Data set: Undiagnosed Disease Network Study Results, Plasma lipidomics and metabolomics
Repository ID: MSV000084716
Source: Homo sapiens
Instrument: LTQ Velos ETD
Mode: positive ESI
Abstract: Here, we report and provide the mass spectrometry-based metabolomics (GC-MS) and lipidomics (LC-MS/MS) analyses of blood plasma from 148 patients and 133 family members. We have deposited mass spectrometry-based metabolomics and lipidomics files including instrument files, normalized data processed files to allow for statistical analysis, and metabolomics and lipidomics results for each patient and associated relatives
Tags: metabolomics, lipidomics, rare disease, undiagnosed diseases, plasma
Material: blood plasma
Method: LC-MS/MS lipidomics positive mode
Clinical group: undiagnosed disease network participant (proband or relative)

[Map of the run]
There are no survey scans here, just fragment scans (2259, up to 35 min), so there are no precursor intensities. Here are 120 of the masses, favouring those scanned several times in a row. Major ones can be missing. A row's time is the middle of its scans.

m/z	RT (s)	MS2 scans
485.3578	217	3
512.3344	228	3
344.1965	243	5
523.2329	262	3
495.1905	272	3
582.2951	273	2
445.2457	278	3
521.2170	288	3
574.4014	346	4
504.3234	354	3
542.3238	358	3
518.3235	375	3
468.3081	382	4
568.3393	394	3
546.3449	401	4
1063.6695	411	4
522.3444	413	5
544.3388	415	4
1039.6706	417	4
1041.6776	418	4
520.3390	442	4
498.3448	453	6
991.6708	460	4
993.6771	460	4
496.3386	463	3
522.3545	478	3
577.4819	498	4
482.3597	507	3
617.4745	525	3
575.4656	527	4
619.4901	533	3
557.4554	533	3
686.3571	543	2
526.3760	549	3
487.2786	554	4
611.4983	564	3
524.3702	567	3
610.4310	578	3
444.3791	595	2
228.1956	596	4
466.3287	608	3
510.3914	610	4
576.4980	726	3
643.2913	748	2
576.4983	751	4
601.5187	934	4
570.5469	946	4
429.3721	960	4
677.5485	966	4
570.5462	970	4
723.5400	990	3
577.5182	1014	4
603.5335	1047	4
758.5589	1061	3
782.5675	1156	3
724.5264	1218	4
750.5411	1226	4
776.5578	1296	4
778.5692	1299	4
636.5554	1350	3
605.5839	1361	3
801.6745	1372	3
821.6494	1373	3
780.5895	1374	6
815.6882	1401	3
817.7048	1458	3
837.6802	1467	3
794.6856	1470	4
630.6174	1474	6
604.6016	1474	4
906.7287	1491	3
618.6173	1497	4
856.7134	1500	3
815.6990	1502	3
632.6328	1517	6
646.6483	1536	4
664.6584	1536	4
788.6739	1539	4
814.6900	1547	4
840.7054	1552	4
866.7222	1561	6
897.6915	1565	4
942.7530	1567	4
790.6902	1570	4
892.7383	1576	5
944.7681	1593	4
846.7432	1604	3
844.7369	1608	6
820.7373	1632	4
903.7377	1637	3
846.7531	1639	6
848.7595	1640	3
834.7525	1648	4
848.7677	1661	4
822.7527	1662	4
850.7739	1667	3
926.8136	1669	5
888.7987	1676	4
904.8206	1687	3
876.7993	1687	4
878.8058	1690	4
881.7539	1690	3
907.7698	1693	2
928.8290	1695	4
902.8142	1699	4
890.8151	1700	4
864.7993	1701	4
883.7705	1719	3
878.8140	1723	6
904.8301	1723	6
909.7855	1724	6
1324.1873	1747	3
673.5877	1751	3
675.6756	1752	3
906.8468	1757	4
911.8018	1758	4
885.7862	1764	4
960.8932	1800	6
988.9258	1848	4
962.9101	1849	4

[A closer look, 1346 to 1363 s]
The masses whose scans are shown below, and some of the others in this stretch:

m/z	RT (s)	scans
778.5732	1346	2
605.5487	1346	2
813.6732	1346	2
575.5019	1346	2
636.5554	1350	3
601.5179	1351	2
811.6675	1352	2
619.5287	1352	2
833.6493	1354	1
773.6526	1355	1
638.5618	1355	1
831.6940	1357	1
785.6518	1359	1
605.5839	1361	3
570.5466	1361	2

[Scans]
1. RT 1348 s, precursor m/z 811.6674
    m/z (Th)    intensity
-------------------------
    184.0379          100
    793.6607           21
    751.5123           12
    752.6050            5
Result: Tentative composition C47H92N2O6P+.

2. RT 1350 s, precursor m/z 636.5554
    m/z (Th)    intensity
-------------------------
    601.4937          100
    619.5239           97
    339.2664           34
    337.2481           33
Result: Tentative composition C39H74NO5+. This scan alone may not settle the call. Much of the strong signal is not assigned to this ion.

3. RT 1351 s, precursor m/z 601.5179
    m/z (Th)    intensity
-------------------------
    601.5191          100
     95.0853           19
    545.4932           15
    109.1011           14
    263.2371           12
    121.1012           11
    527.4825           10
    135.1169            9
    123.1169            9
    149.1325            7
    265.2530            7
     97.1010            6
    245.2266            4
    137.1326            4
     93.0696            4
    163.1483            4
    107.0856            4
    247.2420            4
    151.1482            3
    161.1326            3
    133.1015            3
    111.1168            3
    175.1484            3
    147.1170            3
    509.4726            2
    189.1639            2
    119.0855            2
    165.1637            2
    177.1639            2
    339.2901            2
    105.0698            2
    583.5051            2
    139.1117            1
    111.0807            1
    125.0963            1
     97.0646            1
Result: Tentative composition C39H69O4+.
Assigned peaks: 93.0696 C7H9+; 95.0853 C7H11+; 97.0646 C6H9O+; 97.1010 C7H13+; 105.0698 C8H9+; 107.0856 C8H11+; 109.1011 C8H13+; 111.0807 C7H11O+; 111.1168 C8H15+; 119.0855 C9H11+; 121.1012 C9H13+; 123.1169 C9H15+; 125.0963 C8H13O+; 133.1015 C10H13+; 135.1169 C10H15+; 137.1326 C10H17+; 139.1117 C9H15O+; 147.1170 C11H15+; 149.1325 C11H17+; 151.1482 C11H19+; 161.1326 C12H17+; 163.1483 C12H19+; 165.1637 C12H21+; 175.1484 C13H19+; 177.1639 C13H21+; 189.1639 C14H21+; 245.2266 C18H29+; 247.2420 C18H31+; 263.2371 C18H31O+; 265.2530 C18H33O+; 339.2901 C21H39O3+; 509.4726 C36H61O+ (C3H8O3 lost); 527.4825 C36H63O2+ (C3H6O2 lost); 545.4932 C36H65O3+ (C3H4O lost); 601.5191 C39H69O4+ precursor

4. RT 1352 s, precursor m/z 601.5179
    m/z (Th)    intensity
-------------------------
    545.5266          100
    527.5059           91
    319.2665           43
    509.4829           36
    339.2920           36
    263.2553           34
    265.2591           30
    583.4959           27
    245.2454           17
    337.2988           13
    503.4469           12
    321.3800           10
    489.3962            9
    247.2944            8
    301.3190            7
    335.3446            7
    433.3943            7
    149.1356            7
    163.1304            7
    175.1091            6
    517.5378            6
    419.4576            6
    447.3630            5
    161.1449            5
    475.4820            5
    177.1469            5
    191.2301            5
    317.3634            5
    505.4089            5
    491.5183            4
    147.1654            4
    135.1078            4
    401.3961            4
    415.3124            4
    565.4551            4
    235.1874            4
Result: Tentative composition C39H69O4+.

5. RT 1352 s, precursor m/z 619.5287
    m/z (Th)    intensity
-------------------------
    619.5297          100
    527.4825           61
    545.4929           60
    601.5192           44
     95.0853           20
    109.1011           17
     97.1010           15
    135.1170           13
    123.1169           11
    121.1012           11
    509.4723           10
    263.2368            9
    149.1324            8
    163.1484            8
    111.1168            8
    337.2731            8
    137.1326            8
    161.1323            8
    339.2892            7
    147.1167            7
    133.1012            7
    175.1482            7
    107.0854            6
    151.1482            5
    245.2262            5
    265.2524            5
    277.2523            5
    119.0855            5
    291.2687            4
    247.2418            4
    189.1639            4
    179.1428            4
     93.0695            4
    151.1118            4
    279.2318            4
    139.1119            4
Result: Ion formula C39H71O5+; adduct and structure open.
Assigned peaks: 93.0695 C7H9+; 95.0853 C7H11+; 97.1010 C7H13+; 107.0854 C8H11+; 109.1011 C8H13+; 111.1168 C8H15+; 119.0855 C9H11+; 121.1012 C9H13+; 123.1169 C9H15+; 133.1012 C10H13+; 135.1170 C10H15+; 137.1326 C10H17+; 139.1119 C9H15O+; 147.1167 C11H15+; 149.1324 C11H17+; 151.1118 C10H15O+; 151.1482 C11H19+; 161.1323 C12H17+; 163.1484 C12H19+; 175.1482 C13H19+; 179.1428 C12H19O+; 189.1639 C14H21+; 245.2262 C18H29+; 247.2418 C18H31+; 263.2368 C18H31O+; 265.2524 C18H33O+; 277.2523 C19H33O+; 279.2318 C18H31O2+; 291.2687 C20H35O+; 337.2731 C21H37O3+; 339.2892 C21H39O3+; 509.4723 C36H61O+; 527.4825 C36H63O2+ (C3H8O3 lost); 545.4929 C36H65O3+ (C3H6O2 lost); 601.5192 C39H69O4+ (H2O lost); 619.5297 C39H71O5+ precursor

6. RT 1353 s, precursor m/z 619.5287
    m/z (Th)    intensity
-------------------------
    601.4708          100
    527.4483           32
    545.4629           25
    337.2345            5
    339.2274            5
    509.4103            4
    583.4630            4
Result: Tentative composition C39H71O5+. Another ion of the same compound would help confirm this. Much of the strong signal is not assigned to this ion.

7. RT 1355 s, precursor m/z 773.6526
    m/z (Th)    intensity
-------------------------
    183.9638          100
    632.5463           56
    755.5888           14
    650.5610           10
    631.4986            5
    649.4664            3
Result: Tentative composition C44H90N2O6P+. This scan alone may not settle the call. Much of the strong signal is not assigned to this ion.

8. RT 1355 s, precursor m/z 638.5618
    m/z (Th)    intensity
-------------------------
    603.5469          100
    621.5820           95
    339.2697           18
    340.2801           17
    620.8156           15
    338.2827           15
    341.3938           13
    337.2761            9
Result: Reads as inorganic or metal-containing ion.

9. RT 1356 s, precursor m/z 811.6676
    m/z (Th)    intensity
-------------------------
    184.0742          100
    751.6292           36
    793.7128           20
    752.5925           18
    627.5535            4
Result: Tentative composition C47H92N2O6P+.

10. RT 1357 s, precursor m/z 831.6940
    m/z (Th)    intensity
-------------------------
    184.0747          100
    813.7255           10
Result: C47H96N2O7P+; most likely C47H95N2O7P as [M+H]+. No structure assigned.
Assigned peaks: 184.0747 C12H10NO+

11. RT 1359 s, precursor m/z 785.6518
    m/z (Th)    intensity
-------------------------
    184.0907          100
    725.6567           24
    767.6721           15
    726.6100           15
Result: Ion formula C45H90N2O6P+; adduct and structure open. This scan alone may not settle the call. Much of the strong signal is not assigned to this ion.

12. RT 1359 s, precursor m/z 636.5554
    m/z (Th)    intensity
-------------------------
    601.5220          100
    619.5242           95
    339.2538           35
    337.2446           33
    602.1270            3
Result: Tentative composition C39H74NO5+.

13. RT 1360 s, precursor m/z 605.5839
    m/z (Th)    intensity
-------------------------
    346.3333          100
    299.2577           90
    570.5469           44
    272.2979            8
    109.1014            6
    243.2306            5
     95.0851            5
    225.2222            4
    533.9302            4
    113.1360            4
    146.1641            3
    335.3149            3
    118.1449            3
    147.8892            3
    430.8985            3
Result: Neutral losses: H2O + NH3 to 570.5469. By mass alone: 109.1014 C8H13+. No formula scored well. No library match.

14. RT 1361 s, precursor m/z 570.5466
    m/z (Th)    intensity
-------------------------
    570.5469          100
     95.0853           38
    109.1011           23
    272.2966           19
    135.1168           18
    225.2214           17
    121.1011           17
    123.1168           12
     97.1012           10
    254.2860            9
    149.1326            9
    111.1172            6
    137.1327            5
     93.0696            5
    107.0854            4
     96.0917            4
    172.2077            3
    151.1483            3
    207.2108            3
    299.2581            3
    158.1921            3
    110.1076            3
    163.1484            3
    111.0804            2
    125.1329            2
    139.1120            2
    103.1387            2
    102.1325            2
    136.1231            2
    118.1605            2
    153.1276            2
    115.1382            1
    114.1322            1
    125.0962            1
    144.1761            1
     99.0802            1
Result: Tentative composition C35H72NO4+. This scan alone may not settle the call.
Assigned peaks: 93.0696 C7H9+; 95.0853 C7H11+; 97.1012 C7H13+; 107.0854 C8H11+; 109.1011 C8H13+; 111.0804 C7H11O+; 111.1172 C8H15+; 121.1011 C9H13+; 123.1168 C9H15+; 125.1329 C9H17+; 135.1168 C10H15+; 137.1327 C10H17+; 139.1120 C9H15O+; 149.1326 C11H17+; 151.1483 C11H19+; 163.1484 C12H19+; 207.2108 C15H27+; 225.2214 C15H29O+; 299.2581 C18H35O3+; 570.5469 C35H72NO4+ precursor

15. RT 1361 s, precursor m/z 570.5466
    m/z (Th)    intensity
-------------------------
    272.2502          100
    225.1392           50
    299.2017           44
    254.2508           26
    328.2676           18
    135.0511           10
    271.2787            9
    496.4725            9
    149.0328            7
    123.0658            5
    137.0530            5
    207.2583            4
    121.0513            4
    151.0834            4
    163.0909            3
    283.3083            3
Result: Tentative composition C35H72NO4+. This scan alone may not settle the call.

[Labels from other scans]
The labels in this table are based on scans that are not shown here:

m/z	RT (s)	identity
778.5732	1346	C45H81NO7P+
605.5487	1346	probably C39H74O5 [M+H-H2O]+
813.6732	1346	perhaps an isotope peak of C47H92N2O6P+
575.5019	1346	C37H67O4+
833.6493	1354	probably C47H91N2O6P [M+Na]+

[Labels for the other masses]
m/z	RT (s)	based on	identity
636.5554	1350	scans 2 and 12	tentatively C39H74NO5+ (the spectrum may be mixed)
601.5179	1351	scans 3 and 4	tentatively C39H69O4+
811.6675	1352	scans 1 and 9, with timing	probably [M+H]+ of the molecule that gives 833.6493 (C47H91N2O6P)
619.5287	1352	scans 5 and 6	C39H71O5+
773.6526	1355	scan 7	tentatively C44H90N2O6P+ (the spectrum may be mixed)
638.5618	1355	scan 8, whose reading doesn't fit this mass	unknown
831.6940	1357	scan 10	probably C47H95N2O7P [M+H]+
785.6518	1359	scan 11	probably C45H90N2O6P+ (the spectrum may be mixed)
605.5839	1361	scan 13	unknown
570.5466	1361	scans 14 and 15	tentatively C35H72NO4+

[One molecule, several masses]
- At 1354 s, 2 masses probably come from one molecule, C47H91N2O6P: 833.6493 [M+Na]+ and 811.6675 [M+H]+.